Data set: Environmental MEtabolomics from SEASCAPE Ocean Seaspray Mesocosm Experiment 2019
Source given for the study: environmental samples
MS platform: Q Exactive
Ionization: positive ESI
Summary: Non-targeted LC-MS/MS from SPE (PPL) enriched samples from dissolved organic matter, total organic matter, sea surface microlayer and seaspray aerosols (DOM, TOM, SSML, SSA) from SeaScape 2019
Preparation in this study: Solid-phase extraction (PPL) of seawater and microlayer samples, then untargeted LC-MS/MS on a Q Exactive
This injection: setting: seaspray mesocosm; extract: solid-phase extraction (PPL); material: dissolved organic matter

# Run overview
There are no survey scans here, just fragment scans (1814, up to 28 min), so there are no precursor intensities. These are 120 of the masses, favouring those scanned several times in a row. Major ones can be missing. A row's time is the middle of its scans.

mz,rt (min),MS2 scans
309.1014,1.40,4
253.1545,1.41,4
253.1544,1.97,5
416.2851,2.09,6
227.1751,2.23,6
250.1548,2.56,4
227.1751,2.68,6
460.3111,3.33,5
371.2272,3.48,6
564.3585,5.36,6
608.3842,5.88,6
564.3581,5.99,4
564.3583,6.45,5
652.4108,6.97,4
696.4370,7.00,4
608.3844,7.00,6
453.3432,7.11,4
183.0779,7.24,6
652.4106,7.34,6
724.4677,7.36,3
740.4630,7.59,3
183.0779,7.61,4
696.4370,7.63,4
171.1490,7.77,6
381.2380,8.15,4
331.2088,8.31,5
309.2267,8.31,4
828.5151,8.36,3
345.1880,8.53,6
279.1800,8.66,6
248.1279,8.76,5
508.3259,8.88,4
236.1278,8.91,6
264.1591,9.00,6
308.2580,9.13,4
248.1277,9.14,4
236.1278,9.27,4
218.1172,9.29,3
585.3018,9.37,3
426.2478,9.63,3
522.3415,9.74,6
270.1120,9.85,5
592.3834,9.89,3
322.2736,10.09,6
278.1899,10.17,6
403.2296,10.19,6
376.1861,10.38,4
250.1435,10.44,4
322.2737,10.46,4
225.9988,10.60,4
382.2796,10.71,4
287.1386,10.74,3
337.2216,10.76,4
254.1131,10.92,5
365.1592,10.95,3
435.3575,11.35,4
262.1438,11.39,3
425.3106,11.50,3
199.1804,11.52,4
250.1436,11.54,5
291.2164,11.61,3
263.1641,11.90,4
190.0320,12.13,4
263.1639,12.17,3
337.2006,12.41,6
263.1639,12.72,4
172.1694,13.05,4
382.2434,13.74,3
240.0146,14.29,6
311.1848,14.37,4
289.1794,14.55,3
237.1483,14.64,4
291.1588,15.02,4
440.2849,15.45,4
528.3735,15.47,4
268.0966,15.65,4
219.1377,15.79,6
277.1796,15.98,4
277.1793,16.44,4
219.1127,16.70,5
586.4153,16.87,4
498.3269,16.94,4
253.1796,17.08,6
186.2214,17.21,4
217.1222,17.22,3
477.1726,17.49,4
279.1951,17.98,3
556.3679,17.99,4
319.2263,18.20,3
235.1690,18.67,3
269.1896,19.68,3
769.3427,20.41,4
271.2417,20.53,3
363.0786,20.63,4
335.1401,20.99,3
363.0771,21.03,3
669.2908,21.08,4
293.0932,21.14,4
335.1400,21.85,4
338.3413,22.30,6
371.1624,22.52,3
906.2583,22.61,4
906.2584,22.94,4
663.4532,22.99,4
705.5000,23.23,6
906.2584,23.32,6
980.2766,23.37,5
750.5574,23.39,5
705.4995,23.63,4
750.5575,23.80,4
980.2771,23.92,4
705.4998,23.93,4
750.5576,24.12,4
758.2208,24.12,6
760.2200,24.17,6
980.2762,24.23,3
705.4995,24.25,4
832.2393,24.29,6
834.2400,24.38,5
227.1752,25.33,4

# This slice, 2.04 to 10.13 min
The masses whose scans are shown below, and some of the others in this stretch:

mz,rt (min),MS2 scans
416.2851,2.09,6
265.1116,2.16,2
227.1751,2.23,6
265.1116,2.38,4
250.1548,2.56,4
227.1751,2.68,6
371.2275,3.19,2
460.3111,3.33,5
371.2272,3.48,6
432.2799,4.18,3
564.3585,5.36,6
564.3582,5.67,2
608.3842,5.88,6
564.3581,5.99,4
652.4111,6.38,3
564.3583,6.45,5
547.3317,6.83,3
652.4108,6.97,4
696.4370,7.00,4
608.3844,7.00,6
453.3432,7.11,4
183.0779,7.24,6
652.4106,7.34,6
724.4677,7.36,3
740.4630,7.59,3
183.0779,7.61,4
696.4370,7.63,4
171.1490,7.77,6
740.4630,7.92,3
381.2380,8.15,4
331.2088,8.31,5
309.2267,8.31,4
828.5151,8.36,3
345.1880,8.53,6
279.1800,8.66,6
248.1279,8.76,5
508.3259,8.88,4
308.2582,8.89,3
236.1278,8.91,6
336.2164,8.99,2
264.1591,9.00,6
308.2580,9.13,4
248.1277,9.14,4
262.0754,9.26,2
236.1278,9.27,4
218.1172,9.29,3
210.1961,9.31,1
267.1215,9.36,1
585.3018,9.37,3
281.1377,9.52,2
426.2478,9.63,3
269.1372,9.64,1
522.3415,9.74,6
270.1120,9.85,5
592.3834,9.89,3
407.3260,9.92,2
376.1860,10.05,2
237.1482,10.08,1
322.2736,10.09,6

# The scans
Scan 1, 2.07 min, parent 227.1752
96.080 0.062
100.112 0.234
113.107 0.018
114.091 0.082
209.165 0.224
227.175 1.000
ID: Composition C12H23N2O2+; not identified further.
Peaks:
- m/z 227.175 precursor
- m/z 209.165 C12H21N2O+ (H2O lost)
- m/z 114.091 C6H12NO+
- m/z 113.107 C6H13N2+
- m/z 100.112 C6H14N+
- m/z 96.080 C6H10N+

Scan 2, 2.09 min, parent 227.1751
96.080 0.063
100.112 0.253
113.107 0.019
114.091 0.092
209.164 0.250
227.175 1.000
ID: Composition C12H23N2O2+; not identified further.
Peaks:
- m/z 227.175 precursor
- m/z 209.164 C12H21N2O+ (H2O lost)
- m/z 114.091 C6H12NO+
- m/z 113.107 C6H13N2+
- m/z 100.112 C6H14N+
- m/z 96.080 C6H10N+

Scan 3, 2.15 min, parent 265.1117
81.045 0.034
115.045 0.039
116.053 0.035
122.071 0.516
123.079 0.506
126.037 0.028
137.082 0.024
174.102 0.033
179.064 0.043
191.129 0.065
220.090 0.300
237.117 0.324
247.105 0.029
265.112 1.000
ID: Composition C12H17N4OS+; not identified further.
Peaks:
- m/z 265.112 precursor
- m/z 237.117 C11H17N4S+ (CO lost)
- m/z 220.090 C11H14N3S+ (CH3NO lost)
- m/z 191.129 C10H15N4+ (C2H2OS lost)
- m/z 179.064 C9H11N2S+ (C3H6N2O lost)
- m/z 174.102 C10H12N3+ (C2H5NOS lost)
- m/z 137.082 C6H9N4+
- m/z 126.037 C6H8NS+
- m/z 123.079 C6H9N3+•
- m/z 122.071 C6H8N3+
- m/z 116.053 C5H10NS+
- m/z 81.045 C4H5N2+

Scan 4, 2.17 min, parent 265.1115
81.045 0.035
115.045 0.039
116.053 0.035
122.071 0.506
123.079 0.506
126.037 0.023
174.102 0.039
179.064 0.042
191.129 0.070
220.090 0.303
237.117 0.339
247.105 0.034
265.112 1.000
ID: Composition C12H17N4OS+; not identified further.
Peaks:
- m/z 265.112 precursor
- m/z 237.117 C11H17N4S+ (CO lost)
- m/z 220.090 C11H14N3S+ (CH3NO lost)
- m/z 191.129 C10H15N4+ (C2H2OS lost)
- m/z 179.064 C9H11N2S+ (C3H6N2O lost)
- m/z 174.102 C10H12N3+ (C2H5NOS lost)
- m/z 126.037 C6H8NS+
- m/z 123.079 C6H9N3+•
- m/z 122.071 C6H8N3+
- m/z 116.053 C5H10NS+
- m/z 81.045 C4H5N2+

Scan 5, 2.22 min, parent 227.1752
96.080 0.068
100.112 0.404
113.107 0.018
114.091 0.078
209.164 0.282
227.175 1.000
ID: Composition C12H23N2O2+; not identified further.
Peaks:
- m/z 227.175 precursor
- m/z 209.164 C12H21N2O+ (H2O lost)
- m/z 114.091 C6H12NO+
- m/z 113.107 C6H13N2+
- m/z 100.112 C6H14N+
- m/z 96.080 C6H10N+

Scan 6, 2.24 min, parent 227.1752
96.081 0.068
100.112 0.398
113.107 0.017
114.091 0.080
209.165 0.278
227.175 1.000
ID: Composition C12H23N2O2+; not identified further.
Peaks:
- m/z 227.175 precursor
- m/z 209.165 C12H21N2O+ (H2O lost)
- m/z 114.091 C6H12NO+
- m/z 113.107 C6H13N2+
- m/z 100.112 C6H14N+
- m/z 96.081 C6H10N+

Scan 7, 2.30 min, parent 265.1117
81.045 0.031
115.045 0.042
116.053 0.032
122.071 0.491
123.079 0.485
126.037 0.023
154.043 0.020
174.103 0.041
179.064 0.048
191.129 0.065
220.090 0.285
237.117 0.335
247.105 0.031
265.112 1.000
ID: Composition C12H17N4OS+; not identified further.
Peaks:
- m/z 265.112 precursor
- m/z 237.117 C11H17N4S+ (CO lost)
- m/z 220.090 C11H14N3S+ (CH3NO lost)
- m/z 191.129 C10H15N4+ (C2H2OS lost)
- m/z 179.064 C9H11N2S+ (C3H6N2O lost)
- m/z 174.103 C10H12N3+ (C2H5NOS lost)
- m/z 154.043 C6H8N3S+
- m/z 126.037 C6H8NS+
- m/z 123.079 C6H9N3+•
- m/z 122.071 C6H8N3+
- m/z 116.053 C5H10NS+
- m/z 81.045 C4H5N2+

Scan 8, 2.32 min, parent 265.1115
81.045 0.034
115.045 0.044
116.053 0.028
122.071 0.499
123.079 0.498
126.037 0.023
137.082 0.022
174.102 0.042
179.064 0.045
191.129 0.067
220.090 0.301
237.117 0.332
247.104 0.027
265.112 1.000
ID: Composition C12H17N4OS+; not identified further.
Peaks:
- m/z 265.112 precursor
- m/z 237.117 C11H17N4S+ (CO lost)
- m/z 220.090 C11H14N3S+ (CH3NO lost)
- m/z 191.129 C10H15N4+ (C2H2OS lost)
- m/z 179.064 C9H11N2S+ (C3H6N2O lost)
- m/z 174.102 C10H12N3+ (C2H5NOS lost)
- m/z 137.082 C6H9N4+
- m/z 126.037 C6H8NS+
- m/z 123.079 C6H9N3+•
- m/z 122.071 C6H8N3+
- m/z 116.053 C5H10NS+
- m/z 81.045 C4H5N2+

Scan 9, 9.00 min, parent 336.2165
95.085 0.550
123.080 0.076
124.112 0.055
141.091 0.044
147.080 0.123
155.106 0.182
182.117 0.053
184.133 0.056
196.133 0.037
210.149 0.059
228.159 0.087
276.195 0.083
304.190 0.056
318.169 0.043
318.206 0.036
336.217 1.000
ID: Likely formula C19H29NO4 ([M+H]+, ion C19H30NO4+).
Peaks:
- m/z 336.217 precursor
- m/z 318.206 C19H28NO3+ (H2O lost)
- m/z 304.190 C18H26NO3+ (CH4O lost)
- m/z 276.195 C17H26NO2+ (C2H4O2 lost)
- m/z 228.159 C12H22NO3+
- m/z 210.149 C12H20NO2+
- m/z 196.133 C11H18NO2+
- m/z 184.133 C10H18NO2+
- m/z 182.117 C10H16NO2+
- m/z 155.106 C9H15O2+
- m/z 147.080 C10H11O+
- m/z 141.091 C8H13O2+
- m/z 124.112 C8H14N+
- m/z 123.080 C8H11O+
- m/z 95.085 C7H11+

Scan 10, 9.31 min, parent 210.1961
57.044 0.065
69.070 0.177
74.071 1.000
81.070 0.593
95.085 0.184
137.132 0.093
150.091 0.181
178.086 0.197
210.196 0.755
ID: Likely formula C12H23N3 ([M+H]+, ion C12H24N3+).
Peaks:
- m/z 210.196 precursor
- m/z 137.132 C10H17+ (C2H7N3 lost)
- m/z 95.085 C7H11+
- m/z 81.070 C6H9+
- m/z 69.070 C5H9+
- m/z 57.044 C2H5N2+
Possible structures for C12H23N3 [M+H]+ (probability):
- 21% CC(C)=CCCC(C)=CCN(C)C(=N)N (in silico)
- 79% something else

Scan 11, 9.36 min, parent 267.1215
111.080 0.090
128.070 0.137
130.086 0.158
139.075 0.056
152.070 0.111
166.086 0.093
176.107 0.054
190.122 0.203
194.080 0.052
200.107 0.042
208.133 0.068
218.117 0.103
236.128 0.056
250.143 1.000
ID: Fragments with one fitting formula: 139.075 C8H11O2+, 130.086 C6H12NO2+, 128.070 C6H10NO2+, 111.080 C7H11O+.

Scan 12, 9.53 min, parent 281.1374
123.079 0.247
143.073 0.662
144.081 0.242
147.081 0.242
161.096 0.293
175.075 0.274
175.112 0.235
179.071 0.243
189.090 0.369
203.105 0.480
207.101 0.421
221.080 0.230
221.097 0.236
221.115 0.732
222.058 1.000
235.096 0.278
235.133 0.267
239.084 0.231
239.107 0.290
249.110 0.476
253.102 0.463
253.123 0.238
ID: Best ion formula, uncertain: C15H21O5+.

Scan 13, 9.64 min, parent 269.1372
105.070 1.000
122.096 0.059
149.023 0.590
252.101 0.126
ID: Candidate ion formulas, none certain: C14H21O5+, score 0.13. Fragments with one fitting formula: 122.096 C8H12N+, 105.070 C8H9+.

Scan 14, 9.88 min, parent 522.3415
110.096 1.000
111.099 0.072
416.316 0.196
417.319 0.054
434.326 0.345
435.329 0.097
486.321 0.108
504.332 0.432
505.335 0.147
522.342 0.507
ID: Best ion formula, uncertain: C29H48NO7+.
Peaks:
- m/z 522.342 precursor
- m/z 504.332 C29H46NO6+ (H2O lost)
- m/z 486.321 C29H44NO5+ (2 H2O lost)
- m/z 434.326 C26H44NO4+ (C3H4O3 lost)
- m/z 416.316 C26H42NO3+
- m/z 110.096 C7H12N+

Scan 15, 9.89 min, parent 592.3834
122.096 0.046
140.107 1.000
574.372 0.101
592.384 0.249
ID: Composition C33H54NO8+; not identified further.
Peaks:
- m/z 592.384 precursor
- m/z 574.372 C33H52NO7+ (H2O lost)
- m/z 140.107 C8H14NO+
- m/z 122.096 C8H12N+

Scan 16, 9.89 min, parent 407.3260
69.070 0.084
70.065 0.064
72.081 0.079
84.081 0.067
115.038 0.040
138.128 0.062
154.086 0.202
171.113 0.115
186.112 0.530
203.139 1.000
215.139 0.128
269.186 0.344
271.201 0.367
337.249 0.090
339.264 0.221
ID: Best ion formula, uncertain: C24H43N2O3+.
Peaks:
- m/z 339.264 C19H35N2O3+ (C5H8 lost)
- m/z 271.201 C14H27N2O3+
- m/z 269.186 C14H25N2O3+
- m/z 215.139 C10H19N2O3+
- m/z 203.139 C9H19N2O3+
- m/z 186.112 C9H16NO3+
- m/z 171.113 C8H15N2O2+
- m/z 154.086 C8H12NO2+
- m/z 138.128 C9H16N+
- m/z 115.038 C5H7O3+
- m/z 84.081 C5H10N+
- m/z 72.081 C4H10N+
- m/z 70.065 C4H8N+
- m/z 69.070 C5H9+

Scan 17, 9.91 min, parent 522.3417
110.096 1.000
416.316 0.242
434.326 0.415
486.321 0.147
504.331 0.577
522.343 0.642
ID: Composition C29H48NO7+; not identified further.
Peaks:
- m/z 522.343 precursor
- m/z 504.331 C29H46NO6+ (H2O lost)
- m/z 486.321 C29H44NO5+ (2 H2O lost)
- m/z 434.326 C26H44NO4+ (C3H4O3 lost)
- m/z 416.316 C26H42NO3+
- m/z 110.096 C7H12N+

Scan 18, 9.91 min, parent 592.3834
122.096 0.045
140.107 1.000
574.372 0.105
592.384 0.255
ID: Composition C33H54NO8+; not identified further.
Peaks:
- m/z 592.384 precursor
- m/z 574.372 C33H52NO7+ (H2O lost)
- m/z 140.107 C8H14NO+
- m/z 122.096 C8H12N+

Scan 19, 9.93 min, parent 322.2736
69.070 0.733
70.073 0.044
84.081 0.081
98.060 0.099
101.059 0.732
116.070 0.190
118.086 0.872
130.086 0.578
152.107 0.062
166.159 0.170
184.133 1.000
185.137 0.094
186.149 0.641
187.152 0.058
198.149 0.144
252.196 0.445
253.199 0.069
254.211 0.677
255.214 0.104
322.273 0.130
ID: Likely formula C20H35NO2 ([M+H]+, ion C20H36NO2+).
Peaks:
- m/z 322.273 precursor
- m/z 254.211 C15H28NO2+ (C5H8 lost)
- m/z 252.196 C15H26NO2+ (C5H10 lost)
- m/z 198.149 C11H20NO2+
- m/z 186.149 C10H20NO2+
- m/z 184.133 C10H18NO2+
- m/z 166.159 C11H20N+
- m/z 152.107 C9H14NO+
- m/z 130.086 C6H12NO2+
- m/z 118.086 C5H12NO2+
- m/z 116.070 C5H10NO2+
- m/z 101.059 C5H9O2+
- m/z 98.060 C5H8NO+
- m/z 84.081 C5H10N+
- m/z 69.070 C5H9+

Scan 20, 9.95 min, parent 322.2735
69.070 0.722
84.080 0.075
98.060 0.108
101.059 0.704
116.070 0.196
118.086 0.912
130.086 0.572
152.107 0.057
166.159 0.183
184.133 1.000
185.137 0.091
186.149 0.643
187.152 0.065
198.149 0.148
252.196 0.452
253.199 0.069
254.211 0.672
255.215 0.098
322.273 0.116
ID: Likely formula C20H35NO2 ([M+H]+, ion C20H36NO2+).
Peaks:
- m/z 322.273 precursor
- m/z 254.211 C15H28NO2+ (C5H8 lost)
- m/z 252.196 C15H26NO2+ (C5H10 lost)
- m/z 198.149 C11H20NO2+
- m/z 186.149 C10H20NO2+
- m/z 184.133 C10H18NO2+
- m/z 166.159 C11H20N+
- m/z 152.107 C9H14NO+
- m/z 130.086 C6H12NO2+
- m/z 118.086 C5H12NO2+
- m/z 116.070 C5H10NO2+
- m/z 101.059 C5H9O2+
- m/z 98.060 C5H8NO+
- m/z 84.080 C5H10N+
- m/z 69.070 C5H9+

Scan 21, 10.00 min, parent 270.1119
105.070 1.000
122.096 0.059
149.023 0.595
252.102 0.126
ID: Likely formula C16H15NO3 ([M+H]+, ion C16H16NO3+). Class: Benzene and substituted derivatives.
Peaks:
- m/z 252.102 C16H14NO2+ (H2O lost)
- m/z 149.023 C8H5O3+
- m/z 122.096 C8H12N+
- m/z 105.070 C8H9+
Possible structures for C16H15NO3 [M+H]+ (probability):
- 48% N-Phenethyl-phthalamic acid, O=C(O)c1ccccc1C(=O)NCCc1ccccc1
- 52% something else

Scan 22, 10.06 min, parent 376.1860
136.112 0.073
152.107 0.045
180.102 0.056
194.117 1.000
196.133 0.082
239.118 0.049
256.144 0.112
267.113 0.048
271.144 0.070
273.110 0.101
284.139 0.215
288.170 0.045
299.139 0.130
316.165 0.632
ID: Composition C19H26N3O5+; not identified further.
Peaks:
- m/z 316.165 C17H22N3O3+ (C2H4O2 lost)
- m/z 299.139 C17H19N2O3+ (C2H7NO2 lost)
- m/z 288.170 C16H22N3O2+ (C3H4O3 lost)
- m/z 284.139 C16H18N3O2+ (C3H8O3 lost)
- m/z 273.110 C14H15N3O3+•
- m/z 271.144 C16H19N2O2+
- m/z 267.113 C16H15N2O2+
- m/z 256.144 C15H18N3O+
- m/z 239.118 C15H15N2O+
- m/z 196.133 C11H18NO2+
- m/z 194.117 C11H16NO2+
- m/z 180.102 C10H14NO2+
- m/z 152.107 C9H14NO+
- m/z 136.112 C9H14N+

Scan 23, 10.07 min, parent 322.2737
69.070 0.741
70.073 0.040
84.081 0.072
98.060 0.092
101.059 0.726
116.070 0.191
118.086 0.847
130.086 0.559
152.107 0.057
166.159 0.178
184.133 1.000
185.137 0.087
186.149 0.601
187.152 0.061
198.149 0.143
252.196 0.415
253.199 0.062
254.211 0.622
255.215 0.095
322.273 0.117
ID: Likely formula C20H35NO2 ([M+H]+, ion C20H36NO2+).
Peaks:
- m/z 322.273 precursor
- m/z 254.211 C15H28NO2+ (C5H8 lost)
- m/z 252.196 C15H26NO2+ (C5H10 lost)
- m/z 198.149 C11H20NO2+
- m/z 186.149 C10H20NO2+
- m/z 184.133 C10H18NO2+
- m/z 166.159 C11H20N+
- m/z 152.107 C9H14NO+
- m/z 130.086 C6H12NO2+
- m/z 118.086 C5H12NO2+
- m/z 116.070 C5H10NO2+
- m/z 101.059 C5H9O2+
- m/z 98.060 C5H8NO+
- m/z 84.081 C5H10N+
- m/z 69.070 C5H9+

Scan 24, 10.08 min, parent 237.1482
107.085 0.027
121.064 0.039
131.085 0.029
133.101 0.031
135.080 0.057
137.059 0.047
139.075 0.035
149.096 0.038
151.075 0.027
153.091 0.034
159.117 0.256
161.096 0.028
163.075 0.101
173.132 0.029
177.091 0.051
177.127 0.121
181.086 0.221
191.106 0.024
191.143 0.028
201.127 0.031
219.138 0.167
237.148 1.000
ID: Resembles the [M+H]+ spectrum of Zerumbone epoxide (CC1=CCCC2(C)OC2CC(C)(C)C=CC1=O, m/z 235.1693); the precursor differs by +O -CH2. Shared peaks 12, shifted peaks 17. Likely C14H20O3, observed as [M+H]+. Treat the relationship as a lead only.
Peaks:
- m/z 237.148 precursor
- m/z 219.138 C14H19O2+ (H2O lost)
- m/z 201.127 C14H17O+ (2 H2O lost)
- m/z 191.143 C13H19O+ (CH2O2 lost)
- m/z 191.106 C12H15O2+ (C2H6O lost)
- m/z 181.086 C10H13O3+ (C4H8 lost)
- m/z 177.127 C12H17O+ (C2H4O2 lost)
- m/z 177.091 C11H13O2+ (C3H8O lost)
- m/z 173.132 C13H17+ (CH2O2 + H2O lost)
- m/z 163.075 C10H11O2+ (C4H10O lost)
- m/z 161.096 C11H13O+ (C3H8O2 lost)
- m/z 159.117 C12H15+ (C2H6O3 lost)
- m/z 153.091 C9H13O2+ (C5H8O lost)
- m/z 151.075 C9H11O2+ (C5H10O lost)
- m/z 149.096 C10H13O+ (C4H8O2 lost)
- m/z 139.075 C8H11O2+ (C6H10O lost)
- m/z 137.059 C8H9O2+
- m/z 135.080 C9H11O+
- m/z 133.101 C10H13+
- m/z 131.085 C10H11+
- m/z 121.064 C8H9O+
- m/z 107.085 C8H11+

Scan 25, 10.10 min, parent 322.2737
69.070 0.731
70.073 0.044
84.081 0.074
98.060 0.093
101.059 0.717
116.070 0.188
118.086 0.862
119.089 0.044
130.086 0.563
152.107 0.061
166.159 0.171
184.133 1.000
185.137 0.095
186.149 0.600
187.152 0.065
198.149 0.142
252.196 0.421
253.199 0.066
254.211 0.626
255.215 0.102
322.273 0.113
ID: Likely formula C20H35NO2 ([M+H]+, ion C20H36NO2+).
Peaks:
- m/z 322.273 precursor
- m/z 254.211 C15H28NO2+ (C5H8 lost)
- m/z 252.196 C15H26NO2+ (C5H10 lost)
- m/z 198.149 C11H20NO2+
- m/z 186.149 C10H20NO2+
- m/z 184.133 C10H18NO2+
- m/z 166.159 C11H20N+
- m/z 152.107 C9H14NO+
- m/z 130.086 C6H12NO2+
- m/z 118.086 C5H12NO2+
- m/z 116.070 C5H10NO2+
- m/z 101.059 C5H9O2+
- m/z 98.060 C5H8NO+
- m/z 84.081 C5H10N+
- m/z 69.070 C5H9+

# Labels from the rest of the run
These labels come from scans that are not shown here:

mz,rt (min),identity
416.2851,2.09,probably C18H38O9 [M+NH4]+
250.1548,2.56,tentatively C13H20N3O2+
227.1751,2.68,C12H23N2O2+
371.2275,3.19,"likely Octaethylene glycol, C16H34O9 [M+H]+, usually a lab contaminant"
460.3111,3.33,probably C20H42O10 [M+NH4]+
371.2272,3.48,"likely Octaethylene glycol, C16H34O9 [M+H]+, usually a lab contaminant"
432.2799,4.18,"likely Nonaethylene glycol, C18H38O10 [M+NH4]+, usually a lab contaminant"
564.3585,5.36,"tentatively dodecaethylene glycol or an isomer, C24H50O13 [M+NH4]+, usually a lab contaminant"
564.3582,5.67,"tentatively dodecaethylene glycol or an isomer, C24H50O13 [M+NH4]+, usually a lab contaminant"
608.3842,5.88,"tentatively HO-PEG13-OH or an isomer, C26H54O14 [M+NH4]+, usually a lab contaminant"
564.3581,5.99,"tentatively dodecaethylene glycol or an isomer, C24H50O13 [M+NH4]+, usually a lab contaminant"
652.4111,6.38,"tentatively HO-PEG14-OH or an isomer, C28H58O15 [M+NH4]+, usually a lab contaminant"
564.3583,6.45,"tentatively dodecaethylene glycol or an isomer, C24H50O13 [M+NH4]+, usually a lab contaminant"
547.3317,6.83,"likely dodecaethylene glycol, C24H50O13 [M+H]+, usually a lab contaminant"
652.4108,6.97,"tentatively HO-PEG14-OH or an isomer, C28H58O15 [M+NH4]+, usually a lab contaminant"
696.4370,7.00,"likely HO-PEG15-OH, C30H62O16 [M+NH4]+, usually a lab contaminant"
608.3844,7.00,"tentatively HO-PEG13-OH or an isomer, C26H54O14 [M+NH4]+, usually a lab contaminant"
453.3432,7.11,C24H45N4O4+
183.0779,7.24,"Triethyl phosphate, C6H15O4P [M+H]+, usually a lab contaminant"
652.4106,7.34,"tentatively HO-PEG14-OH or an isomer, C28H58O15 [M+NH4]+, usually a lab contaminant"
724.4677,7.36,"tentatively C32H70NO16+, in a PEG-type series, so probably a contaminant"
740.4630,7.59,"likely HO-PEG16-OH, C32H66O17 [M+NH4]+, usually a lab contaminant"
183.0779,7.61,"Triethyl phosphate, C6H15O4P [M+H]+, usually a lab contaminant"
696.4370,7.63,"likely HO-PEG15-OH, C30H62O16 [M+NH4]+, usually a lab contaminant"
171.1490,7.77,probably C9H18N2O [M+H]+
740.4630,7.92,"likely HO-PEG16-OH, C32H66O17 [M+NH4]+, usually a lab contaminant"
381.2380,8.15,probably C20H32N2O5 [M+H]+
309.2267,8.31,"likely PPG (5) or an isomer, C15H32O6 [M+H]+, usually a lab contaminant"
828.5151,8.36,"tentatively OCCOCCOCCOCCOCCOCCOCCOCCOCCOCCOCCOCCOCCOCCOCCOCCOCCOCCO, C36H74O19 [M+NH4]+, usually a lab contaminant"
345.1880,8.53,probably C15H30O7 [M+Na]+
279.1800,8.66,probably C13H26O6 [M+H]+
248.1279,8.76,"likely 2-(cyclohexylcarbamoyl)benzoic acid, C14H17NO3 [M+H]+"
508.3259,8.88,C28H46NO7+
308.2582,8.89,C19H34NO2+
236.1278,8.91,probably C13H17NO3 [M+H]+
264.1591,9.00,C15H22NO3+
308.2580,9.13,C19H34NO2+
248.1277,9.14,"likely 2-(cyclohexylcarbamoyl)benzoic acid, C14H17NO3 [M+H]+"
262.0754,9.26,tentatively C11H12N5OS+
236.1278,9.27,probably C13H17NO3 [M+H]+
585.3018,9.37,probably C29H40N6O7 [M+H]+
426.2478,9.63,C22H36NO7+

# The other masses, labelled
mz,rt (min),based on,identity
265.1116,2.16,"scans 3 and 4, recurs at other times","C12H17N4OS+ (perhaps background, or a peak's tail)"
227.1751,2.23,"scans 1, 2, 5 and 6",C12H23N2O2+
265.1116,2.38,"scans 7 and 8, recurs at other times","C12H17N4OS+ (perhaps background, or a peak's tail)"
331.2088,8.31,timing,"probably [M+Na]+ of the molecule that gives 309.2267 (likely PPG (5) or an isomer), usually a lab contaminant"
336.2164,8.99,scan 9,probably C19H29NO4 [M+H]+
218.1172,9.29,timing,probably [M+H-H2O]+ of the molecule that gives 236.1278 (C13H17NO3)
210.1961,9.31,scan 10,probably C12H23N3 [M+H]+
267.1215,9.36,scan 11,unassigned
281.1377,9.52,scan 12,tentatively C15H21O5+
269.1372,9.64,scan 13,unassigned
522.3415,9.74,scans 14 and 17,tentatively C29H48NO7+
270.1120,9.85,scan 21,probably C16H15NO3 [M+H]+
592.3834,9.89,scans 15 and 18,C33H54NO8+
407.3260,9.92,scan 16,tentatively C24H43N2O3+
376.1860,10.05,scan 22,C19H26N3O5+
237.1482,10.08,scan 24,probably C14H20O3 [M+H]+
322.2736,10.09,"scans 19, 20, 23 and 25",probably C20H35NO2 [M+H]+

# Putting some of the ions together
- At 8.31 min, 2 masses probably come from one molecule, likely PPG (5) or an isomer (C15H32O6), usually a lab contaminant: 309.2267 [M+H]+ and 331.2088 [M+Na]+.
- At 9.27 min, 2 masses probably come from one molecule, C13H17NO3: 236.1278 [M+H]+ and 218.1172 [M+H-H2O]+.